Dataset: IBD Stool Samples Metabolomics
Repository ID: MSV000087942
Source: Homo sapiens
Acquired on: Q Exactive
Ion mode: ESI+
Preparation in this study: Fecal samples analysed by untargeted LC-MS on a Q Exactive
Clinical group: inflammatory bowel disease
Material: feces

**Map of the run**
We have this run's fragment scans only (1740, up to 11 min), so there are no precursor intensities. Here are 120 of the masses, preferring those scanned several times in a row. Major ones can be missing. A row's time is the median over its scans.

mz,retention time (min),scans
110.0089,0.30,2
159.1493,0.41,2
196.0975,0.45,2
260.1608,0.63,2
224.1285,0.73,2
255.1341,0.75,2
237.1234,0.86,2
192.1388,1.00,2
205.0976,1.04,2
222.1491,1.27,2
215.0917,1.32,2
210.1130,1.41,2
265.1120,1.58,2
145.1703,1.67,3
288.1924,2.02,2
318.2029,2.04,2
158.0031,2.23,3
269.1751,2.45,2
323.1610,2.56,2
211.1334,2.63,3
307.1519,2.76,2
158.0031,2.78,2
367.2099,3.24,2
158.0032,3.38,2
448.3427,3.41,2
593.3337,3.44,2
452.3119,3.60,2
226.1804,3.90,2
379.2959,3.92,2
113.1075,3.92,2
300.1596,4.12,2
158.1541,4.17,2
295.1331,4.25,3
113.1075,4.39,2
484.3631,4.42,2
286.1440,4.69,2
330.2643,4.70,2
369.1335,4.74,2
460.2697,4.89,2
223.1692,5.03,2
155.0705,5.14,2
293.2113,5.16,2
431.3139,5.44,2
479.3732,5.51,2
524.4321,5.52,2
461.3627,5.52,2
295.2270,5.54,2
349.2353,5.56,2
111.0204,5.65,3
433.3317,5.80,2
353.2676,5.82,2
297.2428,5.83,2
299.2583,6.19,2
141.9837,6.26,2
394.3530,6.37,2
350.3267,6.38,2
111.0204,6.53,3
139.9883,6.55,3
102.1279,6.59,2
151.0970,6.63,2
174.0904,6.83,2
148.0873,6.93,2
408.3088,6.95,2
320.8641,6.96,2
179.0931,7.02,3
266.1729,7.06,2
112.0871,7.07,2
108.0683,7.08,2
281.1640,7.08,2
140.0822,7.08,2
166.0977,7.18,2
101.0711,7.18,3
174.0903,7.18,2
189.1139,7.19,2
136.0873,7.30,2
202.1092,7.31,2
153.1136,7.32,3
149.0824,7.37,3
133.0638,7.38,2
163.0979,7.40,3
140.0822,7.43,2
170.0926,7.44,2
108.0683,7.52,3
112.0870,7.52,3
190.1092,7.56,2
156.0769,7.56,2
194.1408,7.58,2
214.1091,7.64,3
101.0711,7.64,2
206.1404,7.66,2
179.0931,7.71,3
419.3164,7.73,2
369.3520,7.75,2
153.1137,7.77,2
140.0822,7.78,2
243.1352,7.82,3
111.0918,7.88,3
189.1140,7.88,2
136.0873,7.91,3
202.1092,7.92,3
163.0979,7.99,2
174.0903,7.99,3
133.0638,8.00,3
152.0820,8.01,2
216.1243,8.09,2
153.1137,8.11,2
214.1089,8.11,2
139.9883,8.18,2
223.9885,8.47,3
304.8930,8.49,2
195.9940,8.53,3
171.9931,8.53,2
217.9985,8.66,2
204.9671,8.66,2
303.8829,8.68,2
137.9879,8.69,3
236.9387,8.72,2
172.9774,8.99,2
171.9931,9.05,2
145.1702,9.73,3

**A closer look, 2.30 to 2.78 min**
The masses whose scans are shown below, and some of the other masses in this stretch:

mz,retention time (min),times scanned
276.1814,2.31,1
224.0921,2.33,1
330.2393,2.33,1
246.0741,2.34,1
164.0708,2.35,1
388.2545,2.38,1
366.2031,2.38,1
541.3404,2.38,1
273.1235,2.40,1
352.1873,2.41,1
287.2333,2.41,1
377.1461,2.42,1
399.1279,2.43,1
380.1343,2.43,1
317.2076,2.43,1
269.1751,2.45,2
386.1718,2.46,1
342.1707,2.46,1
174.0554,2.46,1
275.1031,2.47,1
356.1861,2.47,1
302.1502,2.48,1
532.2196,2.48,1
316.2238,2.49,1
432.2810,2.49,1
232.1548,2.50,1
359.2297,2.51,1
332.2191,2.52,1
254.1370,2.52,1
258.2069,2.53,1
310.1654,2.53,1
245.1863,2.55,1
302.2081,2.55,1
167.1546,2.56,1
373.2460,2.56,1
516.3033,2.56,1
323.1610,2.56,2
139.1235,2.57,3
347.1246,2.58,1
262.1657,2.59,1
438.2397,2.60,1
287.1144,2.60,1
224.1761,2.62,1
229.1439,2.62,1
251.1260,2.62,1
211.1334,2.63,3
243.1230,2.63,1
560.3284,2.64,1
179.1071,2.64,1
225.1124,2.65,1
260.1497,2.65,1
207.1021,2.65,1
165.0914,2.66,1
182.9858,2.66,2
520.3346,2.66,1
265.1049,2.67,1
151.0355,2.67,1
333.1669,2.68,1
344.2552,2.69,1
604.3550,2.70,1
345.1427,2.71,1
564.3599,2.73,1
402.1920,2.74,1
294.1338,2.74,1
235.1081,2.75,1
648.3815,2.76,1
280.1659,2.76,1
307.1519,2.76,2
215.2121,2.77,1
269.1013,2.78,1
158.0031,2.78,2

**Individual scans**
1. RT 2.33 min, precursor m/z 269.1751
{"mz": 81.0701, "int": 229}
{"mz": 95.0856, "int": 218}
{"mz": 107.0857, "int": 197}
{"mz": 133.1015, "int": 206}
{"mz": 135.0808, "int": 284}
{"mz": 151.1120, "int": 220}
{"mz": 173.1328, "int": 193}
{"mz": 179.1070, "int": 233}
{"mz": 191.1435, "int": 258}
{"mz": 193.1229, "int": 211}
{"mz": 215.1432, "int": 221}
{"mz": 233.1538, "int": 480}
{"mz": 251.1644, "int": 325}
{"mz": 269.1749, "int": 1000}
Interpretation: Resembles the [M+H-H2O]+ spectrum of Dihydroartemisinin (CC1CCC2C(C)C(O)OC3OC4(C)CCC1C32OO4, m/z 267.1591); the precursor differs by +H2. Ion formula C15H25O4+. The formula is firmer than the structure.
Assigned peaks: 81.0701 = C6H9+; 95.0856 = C7H11+; 107.0857 = C8H11+; 133.1015 = C10H13+; 135.0808 = C9H11O+; 151.1120 = C10H15O+; 173.1328 = C13H17+; 191.1435 = C13H19O+ (loss of C2H6O3); 193.1229 = C12H17O2+ (loss of C3H8O2); 215.1432 = C15H19O+ (loss of 3 H2O); 233.1538 = C15H21O2+ (loss of 2 H2O); 251.1644 = C15H23O3+ (loss of H2O); 269.1749 = C15H25O4+ (precursor)

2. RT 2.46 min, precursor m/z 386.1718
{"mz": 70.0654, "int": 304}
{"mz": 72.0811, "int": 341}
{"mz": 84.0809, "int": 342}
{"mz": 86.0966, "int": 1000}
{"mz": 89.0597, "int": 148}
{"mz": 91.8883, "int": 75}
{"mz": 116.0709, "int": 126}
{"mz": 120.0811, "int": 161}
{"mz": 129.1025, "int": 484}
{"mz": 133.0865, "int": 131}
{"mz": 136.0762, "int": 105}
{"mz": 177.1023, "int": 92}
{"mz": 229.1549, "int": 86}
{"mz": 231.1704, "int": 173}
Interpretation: Ion formula probably C20H24N3O5+. Another ion of the same compound would help confirm this.
Assigned peaks: 70.0654 = C4H8N+; 72.0811 = C4H10N+; 84.0809 = C5H10N+; 86.0966 = C5H12N+; 116.0709 = C5H10NO2+; 120.0811 = C8H10N+; 129.1025 = C6H13N2O+; 136.0762 = C8H10NO+; 177.1023 = C10H13N2O+

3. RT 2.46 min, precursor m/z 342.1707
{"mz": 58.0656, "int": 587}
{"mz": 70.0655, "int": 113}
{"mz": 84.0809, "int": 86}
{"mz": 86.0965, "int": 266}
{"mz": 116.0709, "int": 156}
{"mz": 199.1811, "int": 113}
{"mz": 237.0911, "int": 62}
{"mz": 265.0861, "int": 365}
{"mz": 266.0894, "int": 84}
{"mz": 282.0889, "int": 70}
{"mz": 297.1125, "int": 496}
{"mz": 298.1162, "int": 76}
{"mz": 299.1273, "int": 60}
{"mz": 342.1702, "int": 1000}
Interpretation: The ion is C20H24NO4+. Class: Aporphines.
Assigned peaks: 58.0656 = C3H8N+; 70.0655 = C4H8N+; 84.0809 = C5H10N+; 86.0965 = C5H12N+; 116.0709 = C5H10NO2+; 237.0911 = C16H13O2+; 265.0861 = C17H13O3+; 282.0889 = C17H14O4+•; 297.1125 = C18H17O4+ (loss of C2H7N); 342.1702 = C20H24NO4+ (precursor)

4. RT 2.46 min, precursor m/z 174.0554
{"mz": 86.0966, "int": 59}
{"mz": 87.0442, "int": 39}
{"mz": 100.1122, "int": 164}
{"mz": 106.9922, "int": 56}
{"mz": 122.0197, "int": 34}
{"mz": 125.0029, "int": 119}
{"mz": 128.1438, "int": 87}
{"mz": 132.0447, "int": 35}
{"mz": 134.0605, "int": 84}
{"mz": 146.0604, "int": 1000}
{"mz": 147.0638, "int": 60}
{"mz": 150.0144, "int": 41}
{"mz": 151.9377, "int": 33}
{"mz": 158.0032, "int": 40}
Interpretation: C10H8NO2+; most likely C10H7NO2 as [M+H]+. No structure assigned.
Possible structures for C10H7NO2 [M+H]+ (probability): 2-quinolinecarboxylic acid, O=C(O)c1ccc2ccccc2n1, p=32%; something else, p=68%
Assigned peaks: 146.0604 = C9H8NO+ (loss of CO)

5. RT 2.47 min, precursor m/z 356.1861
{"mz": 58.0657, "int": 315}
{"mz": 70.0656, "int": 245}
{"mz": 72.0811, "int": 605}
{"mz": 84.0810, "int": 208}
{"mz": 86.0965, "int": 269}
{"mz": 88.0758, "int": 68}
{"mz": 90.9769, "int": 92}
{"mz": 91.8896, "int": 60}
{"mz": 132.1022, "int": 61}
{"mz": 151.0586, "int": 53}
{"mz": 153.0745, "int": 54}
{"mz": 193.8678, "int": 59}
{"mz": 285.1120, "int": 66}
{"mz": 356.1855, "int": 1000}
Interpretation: The ion is C21H26NO4+. A better scan would help confirm this.
Assigned peaks: 58.0657 = C3H8N+; 70.0656 = C4H8N+; 72.0811 = C4H10N+; 84.0810 = C5H10N+; 86.0965 = C5H12N+; 88.0758 = C4H10NO+; 132.1022 = C6H14NO2+; 285.1120 = C17H17O4+ (loss of C4H9N); 356.1855 = C21H26NO4+ (precursor)

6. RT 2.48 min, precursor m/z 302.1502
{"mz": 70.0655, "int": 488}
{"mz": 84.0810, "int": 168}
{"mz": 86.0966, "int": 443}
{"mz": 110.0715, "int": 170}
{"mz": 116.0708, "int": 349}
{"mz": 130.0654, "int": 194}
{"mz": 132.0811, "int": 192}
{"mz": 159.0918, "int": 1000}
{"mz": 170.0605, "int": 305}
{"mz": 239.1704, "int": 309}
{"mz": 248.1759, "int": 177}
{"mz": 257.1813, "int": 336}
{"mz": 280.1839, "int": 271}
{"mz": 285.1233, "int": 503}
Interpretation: [M+H]+ of C16H19N3O3; probably trp-pro, NC(Cc1c[nH]c2ccccc12)C(=O)N1CCCC1C(=O)O or a near isomer. Class: Carboxylic acids and derivatives.
Assigned peaks: 70.0655 = C4H8N+; 84.0810 = C5H10N+; 86.0966 = C5H12N+; 110.0715 = C5H8N3+; 116.0708 = C5H10NO2+; 130.0654 = C9H8N+; 132.0811 = C9H10N+; 159.0918 = C10H11N2+; 170.0605 = C11H8NO+; 285.1233 = C16H17N2O3+ (loss of NH3)

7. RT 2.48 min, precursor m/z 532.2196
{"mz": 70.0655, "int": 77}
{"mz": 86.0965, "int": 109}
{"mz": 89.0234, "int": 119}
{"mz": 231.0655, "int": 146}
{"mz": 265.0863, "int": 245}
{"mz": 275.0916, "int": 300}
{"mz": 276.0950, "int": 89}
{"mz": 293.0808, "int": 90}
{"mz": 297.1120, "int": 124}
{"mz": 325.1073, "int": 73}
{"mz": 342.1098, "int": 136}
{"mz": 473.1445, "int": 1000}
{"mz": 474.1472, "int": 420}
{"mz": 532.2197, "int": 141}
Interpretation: Small ions: 89.0234 C3H5O3+, 86.0965 C5H12N+, 70.0655 C4H8N+.

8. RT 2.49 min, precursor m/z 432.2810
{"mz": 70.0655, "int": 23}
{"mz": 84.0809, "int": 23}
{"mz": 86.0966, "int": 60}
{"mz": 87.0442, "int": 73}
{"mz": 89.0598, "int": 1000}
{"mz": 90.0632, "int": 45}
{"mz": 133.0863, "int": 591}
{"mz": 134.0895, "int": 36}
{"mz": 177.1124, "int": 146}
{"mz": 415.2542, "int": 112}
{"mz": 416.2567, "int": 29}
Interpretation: [M+NH4]+ of C18H38O10, probably Nonaethylene glycol, OCCOCCOCCOCCOCCOCCOCCOCCOCCO.
Possible structures for C18H38O10 [M+NH4]+ (probability): Nonaethylene glycol, OCCOCCOCCOCCOCCOCCOCCOCCOCCO, p=87%; something else, p=13%
Assigned peaks: 87.0442 = C4H7O2+; 89.0598 = C4H9O2+ (*CCOCCO); 133.0863 = C6H13O3+ (*CCOCCOCCO); 177.1124 = C8H17O4+ (*CCOCCOCCOCCO); 415.2542 = C18H39O10+ (loss of NH3)

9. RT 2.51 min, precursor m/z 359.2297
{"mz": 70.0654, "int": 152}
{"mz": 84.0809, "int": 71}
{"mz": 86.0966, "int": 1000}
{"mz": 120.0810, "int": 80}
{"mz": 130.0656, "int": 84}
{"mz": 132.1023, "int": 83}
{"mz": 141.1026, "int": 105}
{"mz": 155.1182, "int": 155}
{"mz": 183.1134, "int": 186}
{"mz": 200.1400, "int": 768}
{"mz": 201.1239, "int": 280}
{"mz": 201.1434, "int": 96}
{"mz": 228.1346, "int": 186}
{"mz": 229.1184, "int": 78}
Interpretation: [M+H]+ of C16H30N4O5; a weak lead is Asn-Leu-Ile, CCC(C)C(NC(=O)C(CC(C)C)NC(=O)C(N)CC(N)=O)C(=O)O or something close to it. Class: Polypeptides.
Assigned peaks: 70.0654 = C4H8N+; 84.0809 = C5H10N+; 86.0966 = C5H12N+; 120.0810 = C8H10N+; 130.0656 = C9H8N+; 132.1023 = C6H14NO2+; 141.1026 = C7H13N2O+; 155.1182 = C8H15N2O+; 183.1134 = C9H15N2O2+; 200.1400 = C9H18N3O2+; 201.1239 = C9H17N2O3+; 228.1346 = C10H18N3O3+; 229.1184 = C10H17N2O4+

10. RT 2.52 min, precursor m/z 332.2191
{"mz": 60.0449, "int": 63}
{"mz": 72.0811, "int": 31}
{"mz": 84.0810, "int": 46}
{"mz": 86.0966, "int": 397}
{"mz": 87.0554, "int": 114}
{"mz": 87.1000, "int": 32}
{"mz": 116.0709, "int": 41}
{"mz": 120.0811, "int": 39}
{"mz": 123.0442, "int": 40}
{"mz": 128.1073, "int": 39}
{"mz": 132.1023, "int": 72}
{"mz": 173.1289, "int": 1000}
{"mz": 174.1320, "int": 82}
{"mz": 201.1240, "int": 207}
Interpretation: C15H30N3O5+; most likely C15H29N3O5 as [M+H]+. No structure assigned. Class: Carboxylic acids and derivatives.
Possible structures for C15H29N3O5 [M+H]+ (probability): Ser-Ile-Ile, CCC(C)C(NC(=O)C(NC(=O)C(N)CO)C(C)CC)C(=O)O, p=16%; Ser-Ile-Leu, CCC(C)C(NC(=O)C(N)CO)C(=O)NC(CC(C)C)C(=O)O, p=10%; Ser-Leu-Leu, CC(C)CC(NC(=O)C(CC(C)C)NC(=O)C(N)CO)C(=O)O, p=4%; Ser-Leu-Ile, CCC(C)C(NC(=O)C(CC(C)C)NC(=O)C(N)CO)C(=O)O, p=4%; something else, p=66%
Assigned peaks: 60.0449 = C2H6NO+; 84.0810 = C5H10N+; 86.0966 = C5H12N+; 87.0554 = C3H7N2O+; 116.0709 = C5H10NO2+; 132.1023 = C6H14NO2+; 173.1289 = C8H17N2O2+; 201.1240 = C9H17N2O3+

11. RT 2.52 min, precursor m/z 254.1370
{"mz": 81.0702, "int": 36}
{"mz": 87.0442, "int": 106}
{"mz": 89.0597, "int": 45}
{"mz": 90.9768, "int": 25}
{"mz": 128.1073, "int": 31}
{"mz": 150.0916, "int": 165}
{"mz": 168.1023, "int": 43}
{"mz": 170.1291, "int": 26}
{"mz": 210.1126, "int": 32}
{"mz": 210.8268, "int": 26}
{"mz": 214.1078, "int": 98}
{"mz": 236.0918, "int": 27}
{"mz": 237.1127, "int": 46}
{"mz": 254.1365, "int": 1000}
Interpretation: Ion formula probably C11H21NNaO4+. Another ion of the same compound would help confirm this.

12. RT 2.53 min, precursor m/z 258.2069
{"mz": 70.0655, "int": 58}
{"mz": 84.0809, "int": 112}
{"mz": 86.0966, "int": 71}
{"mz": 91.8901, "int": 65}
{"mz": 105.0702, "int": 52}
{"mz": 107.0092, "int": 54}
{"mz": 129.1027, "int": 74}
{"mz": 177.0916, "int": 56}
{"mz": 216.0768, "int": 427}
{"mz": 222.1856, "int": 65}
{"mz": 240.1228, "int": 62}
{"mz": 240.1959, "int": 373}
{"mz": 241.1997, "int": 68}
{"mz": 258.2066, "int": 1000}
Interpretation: Ion formula probably C14H28NO3+. A better scan would help confirm this.

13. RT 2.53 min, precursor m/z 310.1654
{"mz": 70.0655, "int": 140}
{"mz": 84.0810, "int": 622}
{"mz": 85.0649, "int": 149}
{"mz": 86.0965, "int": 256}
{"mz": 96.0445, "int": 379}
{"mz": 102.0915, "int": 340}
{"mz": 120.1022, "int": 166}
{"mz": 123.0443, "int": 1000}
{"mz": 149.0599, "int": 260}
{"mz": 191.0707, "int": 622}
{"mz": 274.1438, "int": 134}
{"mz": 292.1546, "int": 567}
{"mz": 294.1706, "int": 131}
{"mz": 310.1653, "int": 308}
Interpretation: The ion is C16H24NO5+.
Assigned peaks: 70.0655 = C4H8N+; 84.0810 = C5H10N+; 85.0649 = C5H9O+; 86.0965 = C5H12N+; 96.0445 = C5H6NO+; 102.0915 = C5H12NO+; 120.1022 = C5H14NO2+; 123.0443 = C7H7O2+; 149.0599 = C9H9O2+; 191.0707 = C11H11O3+; 274.1438 = C16H20NO3+ (loss of 2 H2O); 292.1546 = C16H22NO4+ (loss of H2O); 310.1653 = C16H24NO5+ (precursor)

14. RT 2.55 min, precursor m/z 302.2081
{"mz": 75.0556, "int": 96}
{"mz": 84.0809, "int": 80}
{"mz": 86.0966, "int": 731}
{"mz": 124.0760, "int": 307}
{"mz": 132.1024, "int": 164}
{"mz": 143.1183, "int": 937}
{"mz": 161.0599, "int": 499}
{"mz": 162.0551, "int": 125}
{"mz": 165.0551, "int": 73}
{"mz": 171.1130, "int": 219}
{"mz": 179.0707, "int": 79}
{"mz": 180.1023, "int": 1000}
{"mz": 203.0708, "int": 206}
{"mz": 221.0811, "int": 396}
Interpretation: C14H28N3O4+; most likely C14H27N3O4 as [M+H]+. No structure assigned.
Possible structures for C14H27N3O4 [M+H]+ (probability): Gly-Ile-Ile, CCC(C)C(NC(=O)C(NC(=O)CN)C(C)CC)C(=O)O, p=7%; Gly-Leu-Ile, CCC(C)C(NC(=O)C(CC(C)C)NC(=O)CN)C(=O)O, p=4%; Gly-Ile-Leu, CCC(C)C(NC(=O)CN)C(=O)NC(CC(C)C)C(=O)O, p=3%; something else, p=86%
Assigned peaks: 75.0556 = C2H7N2O+; 84.0809 = C5H10N+; 86.0966 = C5H12N+; 124.0760 = C7H10NO+; 132.1024 = C6H14NO2+; 143.1183 = C7H15N2O+; 161.0599 = C10H9O2+; 162.0551 = C9H8NO2+; 165.0551 = C9H9O3+; 171.1130 = C8H15N2O2+

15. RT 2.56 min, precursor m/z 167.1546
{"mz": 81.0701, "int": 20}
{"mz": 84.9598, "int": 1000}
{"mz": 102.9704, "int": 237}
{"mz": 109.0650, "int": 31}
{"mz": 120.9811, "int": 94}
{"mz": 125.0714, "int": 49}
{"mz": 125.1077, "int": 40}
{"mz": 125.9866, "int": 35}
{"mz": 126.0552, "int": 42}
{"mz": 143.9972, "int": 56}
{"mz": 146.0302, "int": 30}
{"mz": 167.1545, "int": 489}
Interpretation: Ion formula probably C10H19N2+. May be an in-source fragment. Some main peaks are unassigned, so the spectrum may be mixed.

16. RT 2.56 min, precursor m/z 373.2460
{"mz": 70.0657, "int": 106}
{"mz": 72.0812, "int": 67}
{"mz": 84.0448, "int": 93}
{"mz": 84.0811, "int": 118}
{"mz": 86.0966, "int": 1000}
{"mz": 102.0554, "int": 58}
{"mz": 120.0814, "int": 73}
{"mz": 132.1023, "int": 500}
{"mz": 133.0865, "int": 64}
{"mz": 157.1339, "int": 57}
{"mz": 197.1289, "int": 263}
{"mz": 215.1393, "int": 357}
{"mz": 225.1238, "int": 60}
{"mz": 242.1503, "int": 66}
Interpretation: [M+H]+ of C17H32N4O5; a weak lead is Gln-Leu-Ile, CCC(C)C(NC(=O)C(CC(C)C)NC(=O)C(N)CCC(N)=O)C(=O)O or something close to it.
Assigned peaks: 70.0657 = C4H8N+; 72.0812 = C4H10N+; 84.0448 = C4H6NO+; 84.0811 = C5H10N+; 86.0966 = C5H12N+; 102.0554 = C4H8NO2+; 120.0814 = C8H10N+; 132.1023 = C6H14NO2+; 157.1339 = C8H17N2O+; 197.1289 = C10H17N2O2+; 215.1393 = C10H19N2O3+; 225.1238 = C11H17N2O3+; 242.1503 = C11H20N3O3+

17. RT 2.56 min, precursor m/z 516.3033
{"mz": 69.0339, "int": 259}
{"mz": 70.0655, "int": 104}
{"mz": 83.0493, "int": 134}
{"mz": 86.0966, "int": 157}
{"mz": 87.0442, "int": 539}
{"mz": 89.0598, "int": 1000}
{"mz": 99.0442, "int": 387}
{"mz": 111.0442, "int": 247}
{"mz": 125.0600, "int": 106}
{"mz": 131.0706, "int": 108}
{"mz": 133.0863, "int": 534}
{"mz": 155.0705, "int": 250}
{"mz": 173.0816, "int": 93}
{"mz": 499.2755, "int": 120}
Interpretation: Ion formula probably C22H46NO12+.
Possible structures for C22H42O12 [M+NH4]+ (probability): OCCOCCOCCOCCOC1COC2C(OCCOCCOCCOCCO)COC12, p=28%; O=C(CCCCC(=O)OCCOCCOCCOCCO)OCCOCCOCCOCCO, p=6%; OCCOCCOCCOCCOCCOC1COC2C(OCCOCCOCCO)COC12 (in silico), p=3%; something else, p=63%
Assigned peaks: 69.0339 = C4H5O+; 83.0493 = C5H7O+; 87.0442 = C4H7O2+; 89.0598 = C4H9O2+; 99.0442 = C5H7O2+; 111.0442 = C6H7O2+; 125.0600 = C7H9O2+; 131.0706 = C6H11O3+; 133.0863 = C6H13O3+; 155.0705 = C8H11O3+; 173.0816 = C8H13O4+; 499.2755 = C22H43O12+ (loss of NH3)

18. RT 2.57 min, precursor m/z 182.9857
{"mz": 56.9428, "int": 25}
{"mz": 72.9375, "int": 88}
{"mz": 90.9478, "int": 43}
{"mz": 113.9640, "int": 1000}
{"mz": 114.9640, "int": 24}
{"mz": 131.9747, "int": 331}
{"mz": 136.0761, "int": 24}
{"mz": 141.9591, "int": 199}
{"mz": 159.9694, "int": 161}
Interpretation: Likely inorganic or metal-containing ion.

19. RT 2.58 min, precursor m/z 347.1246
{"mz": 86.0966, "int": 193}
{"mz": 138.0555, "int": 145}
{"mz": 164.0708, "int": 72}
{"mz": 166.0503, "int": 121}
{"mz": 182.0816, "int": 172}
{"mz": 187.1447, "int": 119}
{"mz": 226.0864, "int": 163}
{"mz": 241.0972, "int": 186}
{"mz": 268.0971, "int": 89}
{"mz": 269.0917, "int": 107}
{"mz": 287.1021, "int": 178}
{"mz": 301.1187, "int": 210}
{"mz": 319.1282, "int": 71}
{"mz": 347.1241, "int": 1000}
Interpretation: Ion formula probably C17H19N2O6+.
Assigned peaks: 86.0966 = C5H12N+; 138.0555 = C7H8NO2+; 164.0708 = C9H10NO2+; 166.0503 = C8H8NO3+; 182.0816 = C9H12NO3+; 226.0864 = C14H12NO2+; 241.0972 = C14H13N2O2+; 268.0971 = C16H14NO3+ (loss of CH5NO3); 269.0917 = C15H13N2O3+ (loss of C2H6O3); 301.1187 = C16H17N2O4+ (loss of CH2O2); 347.1241 = C17H19N2O6+ (precursor)

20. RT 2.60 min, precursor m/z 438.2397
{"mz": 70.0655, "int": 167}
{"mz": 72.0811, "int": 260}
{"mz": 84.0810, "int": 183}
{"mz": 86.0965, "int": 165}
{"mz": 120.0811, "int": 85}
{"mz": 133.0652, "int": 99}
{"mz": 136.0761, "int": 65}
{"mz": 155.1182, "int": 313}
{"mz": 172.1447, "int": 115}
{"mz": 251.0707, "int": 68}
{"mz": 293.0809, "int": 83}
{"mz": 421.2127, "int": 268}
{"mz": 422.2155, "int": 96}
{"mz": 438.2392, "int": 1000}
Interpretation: [M+H]+ of C25H31N3O4; a weak lead is Lunarine, O=C1CCC23C=CC(=O)NCCCCNCCCNC(=O)C=Cc4ccc(c2c4)OC3C1 or something close to it.
Possible structures for C25H31N3O4 [M+H]+ (probability): Lunarine, O=C1CCC23C=CC(=O)NCCCCNCCCNC(=O)C=Cc4ccc(c2c4)OC3C1, p=36%; O=C1CCC23C=CC(=O)NCCCNCCCCNC(=O)C=Cc4ccc(c2c4)OC3C1, p=11%; something else, p=53%
Assigned peaks: 70.0655 = C4H8N+; 72.0811 = C4H10N+; 84.0810 = C5H10N+; 86.0965 = C5H12N+; 120.0811 = C8H10N+; 133.0652 = C9H9O+; 136.0761 = C8H10NO+; 155.1182 = C8H15N2O+; 172.1447 = C8H18N3O+; 251.0707 = C16H11O3+; 293.0809 = C18H13O4+; 421.2127 = C25H29N2O4+ (loss of NH3); 438.2392 = C25H32N3O4+ (precursor)

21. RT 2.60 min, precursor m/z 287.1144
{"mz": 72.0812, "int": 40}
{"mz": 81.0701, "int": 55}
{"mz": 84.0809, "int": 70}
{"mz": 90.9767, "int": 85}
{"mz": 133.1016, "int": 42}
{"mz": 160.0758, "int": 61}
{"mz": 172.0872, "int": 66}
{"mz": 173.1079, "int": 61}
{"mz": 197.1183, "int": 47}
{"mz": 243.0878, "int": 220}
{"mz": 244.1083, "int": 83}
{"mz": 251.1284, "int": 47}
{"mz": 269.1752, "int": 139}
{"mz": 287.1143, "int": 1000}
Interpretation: [M+H]+ of C14H14N4O3, probably 10-(2-hydroxyethyl)-7,8-dimethylbenzo[g]pteridine-2,4-dione, Cc1cc2nc3c(=O)[nH]c(=O)nc-3n(CCO)c2cc1C.
Possible structures for C14H14N4O3 [M+H]+ (probability): 10-(2-hydroxyethyl)-7,8-dimethylbenzo[g]pteridine-2,4-dione, Cc1cc2nc3c(=O)[nH]c(=O)nc-3n(CCO)c2cc1C, p=70%; something else, p=30%
Assigned peaks: 72.0812 = C4H10N+; 81.0701 = C6H9+; 84.0809 = C5H10N+; 133.1016 = C10H13+; 160.0758 = C10H10NO+; 172.0872 = C10H10N3+; 173.1079 = C11H13N2+; 243.0878 = C12H11N4O2+ (loss of C2H4O); 244.1083 = C13H14N3O2+ (loss of HNCO); 287.1143 = C14H15N4O3+ (precursor)

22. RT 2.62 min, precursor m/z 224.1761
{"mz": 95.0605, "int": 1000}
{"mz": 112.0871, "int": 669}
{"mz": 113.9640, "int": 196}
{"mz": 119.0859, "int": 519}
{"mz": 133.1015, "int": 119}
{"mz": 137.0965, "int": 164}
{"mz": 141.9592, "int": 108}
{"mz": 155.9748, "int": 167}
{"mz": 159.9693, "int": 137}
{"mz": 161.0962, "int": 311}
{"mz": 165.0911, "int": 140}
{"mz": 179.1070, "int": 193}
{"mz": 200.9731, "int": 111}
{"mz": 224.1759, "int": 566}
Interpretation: [M+H]+ of C12H21N3O; a weak lead is N-[2-(1H-imidazol-5-yl)ethyl]heptanamide, CCCCCCC(=O)NCCc1cnc[nH]1 or something close to it.
Assigned peaks: 95.0605 = C5H7N2+; 112.0871 = C5H10N3+; 119.0859 = C9H11+; 133.1015 = C10H13+ (loss of C2H9N3O); 137.0965 = C9H13O+ (loss of C3H9N3); 224.1759 = C12H22N3O+ (precursor)

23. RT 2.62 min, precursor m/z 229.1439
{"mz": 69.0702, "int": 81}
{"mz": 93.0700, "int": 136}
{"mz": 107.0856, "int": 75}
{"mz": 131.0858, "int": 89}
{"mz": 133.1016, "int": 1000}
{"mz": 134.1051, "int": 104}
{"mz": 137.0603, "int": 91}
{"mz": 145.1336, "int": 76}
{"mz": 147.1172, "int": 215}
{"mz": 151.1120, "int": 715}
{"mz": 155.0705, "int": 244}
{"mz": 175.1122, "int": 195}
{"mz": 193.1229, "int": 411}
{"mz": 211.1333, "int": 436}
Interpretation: C12H21O4+; most likely C12H20O4 as [M+H]+. No structure assigned.
Possible structures for C12H20O4 [M+H]+ (probability): 11-hydroxy-9,10-dihydrojasmonic acid, CC(O)CCCC1C(=O)CCC1CC(=O)O, p=9%; 12-hydroxy-9,10-dihydrojasmonic acid, O=C(O)CC1CCC(=O)C1CCCCCO, p=6%; CCC(O)CCC1C(=O)CCC1CC(=O)O (in silico), p=3%; something else, p=82%
Assigned peaks: 69.0702 = C5H9+; 93.0700 = C7H9+; 107.0856 = C8H11+; 131.0858 = C10H11+; 133.1016 = C10H13+; 147.1172 = C11H15+; 151.1120 = C10H15O+ (loss of C2H6O3); 155.0705 = C8H11O3+ (loss of C4H10O); 175.1122 = C12H15O+ (loss of 3 H2O); 193.1229 = C12H17O2+ (loss of 2 H2O); 211.1333 = C12H19O3+ (loss of H2O)

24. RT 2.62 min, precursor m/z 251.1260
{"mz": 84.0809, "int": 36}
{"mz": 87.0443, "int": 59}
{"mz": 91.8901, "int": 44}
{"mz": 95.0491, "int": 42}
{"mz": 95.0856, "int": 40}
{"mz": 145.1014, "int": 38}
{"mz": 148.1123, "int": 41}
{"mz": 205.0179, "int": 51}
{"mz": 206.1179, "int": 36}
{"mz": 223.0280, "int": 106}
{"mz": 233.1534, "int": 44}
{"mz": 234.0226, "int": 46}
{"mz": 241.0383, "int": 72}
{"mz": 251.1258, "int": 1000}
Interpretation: Elutes with scan 23, and the two masses fit one molecule, C12H20O4, as [M+H]+ there and [M+Na]+ here. From this scan alone: Small ions: 148.1123 C10H14N+, 145.1014 C11H13+, 95.0856 C7H11+, 95.0491 C6H7O+, 87.0443 C4H7O2+, 84.0809 C5H10N+. Commonly read as 84.0809 (lysine or pipecolate immonium), though other structures fit.

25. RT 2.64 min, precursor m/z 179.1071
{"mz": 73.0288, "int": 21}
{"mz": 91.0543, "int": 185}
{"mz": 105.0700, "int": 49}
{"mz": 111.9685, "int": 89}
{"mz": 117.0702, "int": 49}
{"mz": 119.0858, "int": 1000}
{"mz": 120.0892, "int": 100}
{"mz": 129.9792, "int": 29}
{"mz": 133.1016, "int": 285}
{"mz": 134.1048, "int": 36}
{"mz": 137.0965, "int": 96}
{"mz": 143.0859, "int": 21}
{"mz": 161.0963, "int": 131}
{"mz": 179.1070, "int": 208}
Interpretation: C11H15O2+; most likely C11H14O2 as [M+H]+. No structure assigned.
Assigned peaks: 91.0543 = C7H7+ (loss of C4H8O2); 105.0700 = C8H9+ (loss of C3H6O2); 117.0702 = C9H9+ (loss of C2H6O2); 119.0858 = C9H11+ (loss of C2H4O2); 133.1016 = C10H13+ (loss of CH2O2); 137.0965 = C9H13O+ (loss of C2H2O); 161.0963 = C11H13O+ (loss of H2O); 179.1070 = C11H15O2+ (precursor)

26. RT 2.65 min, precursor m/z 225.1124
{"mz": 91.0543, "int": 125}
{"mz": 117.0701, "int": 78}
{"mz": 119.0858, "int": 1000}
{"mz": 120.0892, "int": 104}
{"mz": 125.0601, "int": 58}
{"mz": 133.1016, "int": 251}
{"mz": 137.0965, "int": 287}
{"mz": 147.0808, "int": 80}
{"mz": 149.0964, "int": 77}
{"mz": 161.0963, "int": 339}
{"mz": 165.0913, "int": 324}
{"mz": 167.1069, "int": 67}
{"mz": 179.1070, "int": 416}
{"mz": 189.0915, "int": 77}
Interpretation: The ion is C12H17O4+.
Assigned peaks: 91.0543 = C7H7+; 117.0701 = C9H9+; 119.0858 = C9H11+; 125.0601 = C7H9O2+; 133.1016 = C10H13+ (loss of C2H4O4); 137.0965 = C9H13O+ (loss of C3H4O3); 147.0808 = C10H11O+ (loss of C2H6O3); 149.0964 = C10H13O+ (loss of C2H4O3); 161.0963 = C11H13O+ (loss of CH2O2 + H2O); 165.0913 = C10H13O2+ (loss of C2H4O2); 167.1069 = C10H15O2+ (loss of C2H2O2); 179.1070 = C11H15O2+ (loss of CH2O2); 189.0915 = C12H13O2+ (loss of 2 H2O)

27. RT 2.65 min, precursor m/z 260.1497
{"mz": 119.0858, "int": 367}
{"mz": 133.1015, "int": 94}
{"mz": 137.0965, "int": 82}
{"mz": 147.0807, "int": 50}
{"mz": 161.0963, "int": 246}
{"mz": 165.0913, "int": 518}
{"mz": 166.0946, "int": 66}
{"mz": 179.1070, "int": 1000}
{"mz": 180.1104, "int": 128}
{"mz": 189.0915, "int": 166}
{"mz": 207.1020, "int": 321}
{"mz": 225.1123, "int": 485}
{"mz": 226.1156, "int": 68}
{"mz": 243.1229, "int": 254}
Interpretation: The ion is C12H22NO5+.
Assigned peaks: 119.0858 = C9H11+; 133.1015 = C10H13+; 137.0965 = C9H13O+; 147.0807 = C10H11O+; 161.0963 = C11H13O+; 165.0913 = C10H13O2+; 179.1070 = C11H15O2+; 189.0915 = C12H13O2+; 207.1020 = C12H15O3+ (loss of 2 H2O + NH3); 225.1123 = C12H17O4+ (loss of H2O + NH3); 243.1229 = C12H19O5+ (loss of NH3)

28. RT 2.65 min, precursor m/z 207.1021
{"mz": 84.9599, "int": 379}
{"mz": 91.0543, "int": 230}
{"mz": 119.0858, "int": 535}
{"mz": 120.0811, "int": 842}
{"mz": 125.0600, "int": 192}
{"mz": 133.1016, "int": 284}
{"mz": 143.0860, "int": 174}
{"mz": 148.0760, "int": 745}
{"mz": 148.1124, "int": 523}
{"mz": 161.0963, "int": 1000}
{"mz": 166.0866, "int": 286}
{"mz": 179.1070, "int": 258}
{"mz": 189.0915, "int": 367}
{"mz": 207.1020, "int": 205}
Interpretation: Losses from the precursor: H2O to 189.0915, CO to 179.1070, CH2O2 to 161.0963, C2H2O3 to 133.1016. Small ions: 143.0860 C11H11+, 133.1016 C10H13+, 125.0600 C7H9O2+, 119.0858 C9H11+, 91.0543 C7H7+. Commonly read as 91.0543 (benzyl or tropylium), though other structures fit.

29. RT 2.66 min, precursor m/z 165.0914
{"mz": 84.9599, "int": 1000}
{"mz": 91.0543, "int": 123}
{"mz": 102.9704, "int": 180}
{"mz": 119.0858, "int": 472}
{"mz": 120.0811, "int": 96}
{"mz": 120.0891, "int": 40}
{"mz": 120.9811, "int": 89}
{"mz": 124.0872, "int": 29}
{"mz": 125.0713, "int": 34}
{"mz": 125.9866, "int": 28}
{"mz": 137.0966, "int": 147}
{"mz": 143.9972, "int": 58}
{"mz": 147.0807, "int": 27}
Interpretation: Ion formula probably C10H13O2+. Some main peaks are unassigned, so the spectrum may be mixed.

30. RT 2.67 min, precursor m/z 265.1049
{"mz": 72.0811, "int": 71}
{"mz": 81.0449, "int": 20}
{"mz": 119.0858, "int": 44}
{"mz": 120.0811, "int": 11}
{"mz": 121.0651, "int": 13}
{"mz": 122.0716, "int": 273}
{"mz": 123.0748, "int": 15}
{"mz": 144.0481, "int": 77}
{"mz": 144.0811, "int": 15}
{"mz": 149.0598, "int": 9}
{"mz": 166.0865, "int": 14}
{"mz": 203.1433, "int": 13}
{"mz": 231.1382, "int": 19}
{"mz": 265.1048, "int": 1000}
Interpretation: The ion is C12H18NaO5+. Another ion of the same compound would help confirm this.

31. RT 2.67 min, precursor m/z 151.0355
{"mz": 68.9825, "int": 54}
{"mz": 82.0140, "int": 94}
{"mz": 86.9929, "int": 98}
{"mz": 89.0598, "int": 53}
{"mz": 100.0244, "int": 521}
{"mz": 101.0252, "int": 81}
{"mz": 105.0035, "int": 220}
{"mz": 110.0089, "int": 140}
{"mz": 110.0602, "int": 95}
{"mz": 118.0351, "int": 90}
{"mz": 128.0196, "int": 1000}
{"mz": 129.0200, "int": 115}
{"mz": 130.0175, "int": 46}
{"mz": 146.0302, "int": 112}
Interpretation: Likely magnesium adduct ion: MgC5H7N2O2+.

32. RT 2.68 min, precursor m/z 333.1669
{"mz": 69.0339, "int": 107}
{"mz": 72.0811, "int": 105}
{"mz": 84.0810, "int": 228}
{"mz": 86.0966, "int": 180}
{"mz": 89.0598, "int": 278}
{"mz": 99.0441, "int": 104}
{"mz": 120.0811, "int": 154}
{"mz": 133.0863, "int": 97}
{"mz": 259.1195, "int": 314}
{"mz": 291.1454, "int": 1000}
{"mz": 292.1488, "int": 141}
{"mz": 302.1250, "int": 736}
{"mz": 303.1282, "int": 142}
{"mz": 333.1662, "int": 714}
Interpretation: Ion formula probably C15H21N6O3+. A better scan would help confirm this.
Assigned peaks: 69.0339 = C4H5O+; 72.0811 = C4H10N+; 84.0810 = C5H10N+; 86.0966 = C5H12N+; 99.0441 = C5H7O2+; 120.0811 = C8H10N+; 259.1195 = C13H15N4O2+ (loss of C2H6N2O); 291.1454 = C14H19N4O3+ (loss of CH2N2); 302.1250 = C14H16N5O3+ (loss of CH5N); 333.1662 = C15H21N6O3+ (precursor)

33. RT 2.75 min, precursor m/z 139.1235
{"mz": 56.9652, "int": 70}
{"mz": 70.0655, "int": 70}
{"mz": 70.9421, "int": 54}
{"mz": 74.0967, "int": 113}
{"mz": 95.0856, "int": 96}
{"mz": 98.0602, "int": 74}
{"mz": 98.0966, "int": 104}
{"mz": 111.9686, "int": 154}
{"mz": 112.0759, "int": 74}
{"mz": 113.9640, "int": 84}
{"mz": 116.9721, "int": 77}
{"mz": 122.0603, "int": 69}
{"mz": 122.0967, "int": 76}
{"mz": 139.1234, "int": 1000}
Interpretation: Ion formula probably C8H15N2+. The call may need more than this one scan.

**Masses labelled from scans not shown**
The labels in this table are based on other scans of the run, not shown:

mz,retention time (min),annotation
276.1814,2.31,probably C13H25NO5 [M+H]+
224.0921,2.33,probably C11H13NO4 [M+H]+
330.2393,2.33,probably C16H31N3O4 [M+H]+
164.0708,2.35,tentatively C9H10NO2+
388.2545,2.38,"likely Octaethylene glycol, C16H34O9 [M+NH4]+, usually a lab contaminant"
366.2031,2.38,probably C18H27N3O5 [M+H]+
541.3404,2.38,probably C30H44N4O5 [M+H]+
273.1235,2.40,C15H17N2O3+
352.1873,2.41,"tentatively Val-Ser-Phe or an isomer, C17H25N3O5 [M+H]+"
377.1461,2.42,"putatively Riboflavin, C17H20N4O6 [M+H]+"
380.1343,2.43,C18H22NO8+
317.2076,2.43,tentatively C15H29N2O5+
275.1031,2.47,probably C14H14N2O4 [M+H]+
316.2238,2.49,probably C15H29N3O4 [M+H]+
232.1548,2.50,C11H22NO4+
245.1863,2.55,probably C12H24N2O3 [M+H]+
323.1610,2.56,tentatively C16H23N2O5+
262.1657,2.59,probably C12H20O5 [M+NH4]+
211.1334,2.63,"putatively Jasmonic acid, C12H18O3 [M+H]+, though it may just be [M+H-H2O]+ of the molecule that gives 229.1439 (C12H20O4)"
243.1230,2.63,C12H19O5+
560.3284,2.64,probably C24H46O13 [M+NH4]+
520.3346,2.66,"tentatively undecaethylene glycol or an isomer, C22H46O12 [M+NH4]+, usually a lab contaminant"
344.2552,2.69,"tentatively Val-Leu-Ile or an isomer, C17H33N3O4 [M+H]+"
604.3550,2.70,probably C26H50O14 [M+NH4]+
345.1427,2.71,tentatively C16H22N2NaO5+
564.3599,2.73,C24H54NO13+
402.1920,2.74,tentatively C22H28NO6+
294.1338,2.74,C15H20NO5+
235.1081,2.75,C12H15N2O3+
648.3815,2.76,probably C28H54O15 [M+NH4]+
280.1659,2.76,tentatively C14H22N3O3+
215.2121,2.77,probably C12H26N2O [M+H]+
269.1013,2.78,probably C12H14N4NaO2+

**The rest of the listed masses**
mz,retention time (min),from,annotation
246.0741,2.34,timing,probably [M+Na]+ of the molecule that gives 224.0921 (C11H13NO4)
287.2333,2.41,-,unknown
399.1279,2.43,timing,probably [M+Na]+ of the molecule that gives 377.1461 (putatively Riboflavin)
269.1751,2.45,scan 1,C15H25O4+
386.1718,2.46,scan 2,tentatively C20H24N3O5+
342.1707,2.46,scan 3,C20H24NO4+
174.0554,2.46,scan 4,probably C10H7NO2 [M+H]+
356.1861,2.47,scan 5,probably C21H26NO4+
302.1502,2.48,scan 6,"likely trp-pro or an isomer, C16H19N3O3 [M+H]+"
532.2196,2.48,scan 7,unknown
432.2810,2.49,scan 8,"likely Nonaethylene glycol, C18H38O10 [M+NH4]+, usually a lab contaminant"
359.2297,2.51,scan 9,"tentatively Asn-Leu-Ile or an isomer, C16H30N4O5 [M+H]+"
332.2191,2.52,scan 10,probably C15H29N3O5 [M+H]+
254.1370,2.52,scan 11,tentatively C11H21NNaO4+
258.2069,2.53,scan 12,tentatively C14H28NO3+
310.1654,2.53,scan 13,C16H24NO5+
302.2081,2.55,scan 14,probably C14H27N3O4 [M+H]+
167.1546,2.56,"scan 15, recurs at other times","tentatively C10H19N2+ (the spectrum may be mixed) (perhaps background, or a peak's tail)"
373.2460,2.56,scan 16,"tentatively Gln-Leu-Ile or an isomer, C17H32N4O5 [M+H]+"
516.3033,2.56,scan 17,tentatively C22H46NO12+
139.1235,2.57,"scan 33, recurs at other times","tentatively C8H15N2+ (perhaps background, or a peak's tail)"
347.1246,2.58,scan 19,tentatively C17H19N2O6+
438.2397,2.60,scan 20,"tentatively Lunarine or an isomer, C25H31N3O4 [M+H]+"
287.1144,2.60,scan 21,"likely 10-(2-hydroxyethyl)-7,8-dimethylbenzo[g]pteridine-2,4-dione, C14H14N4O3 [M+H]+"
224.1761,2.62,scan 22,"tentatively N-[2-(1H-imidazol-5-yl)ethyl]heptanamide or an isomer, C12H21N3O [M+H]+"
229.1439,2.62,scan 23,probably C12H20O4 [M+H]+
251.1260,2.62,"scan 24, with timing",probably [M+Na]+ of the molecule that gives 229.1439 (C12H20O4)
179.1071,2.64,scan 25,probably C11H14O2 [M+H]+
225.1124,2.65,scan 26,C12H17O4+
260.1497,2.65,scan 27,C12H22NO5+
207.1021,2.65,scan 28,unknown
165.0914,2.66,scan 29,tentatively C10H13O2+ (the spectrum may be mixed)
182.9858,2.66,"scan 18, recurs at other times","probably an inorganic or metal-containing ion (perhaps background, or a peak's tail)"
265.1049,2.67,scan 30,probably C12H18NaO5+
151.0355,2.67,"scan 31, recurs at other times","probably a magnesium adduct ion (perhaps background, or a peak's tail)"
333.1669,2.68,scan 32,tentatively C15H21N6O3+
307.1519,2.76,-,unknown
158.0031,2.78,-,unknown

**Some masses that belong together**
- At 2.33 min, 2 masses probably come from one molecule, C11H13NO4: 224.0921 [M+H]+ and 246.0741 [M+Na]+.
- At 2.42 min, 2 masses probably come from one molecule, putatively Riboflavin (C17H20N4O6): 377.1461 [M+H]+ and 399.1279 [M+Na]+.
- At 2.62 min, 2 masses probably come from one molecule, C12H20O4: 229.1439 [M+H]+ and 251.1260 [M+Na]+.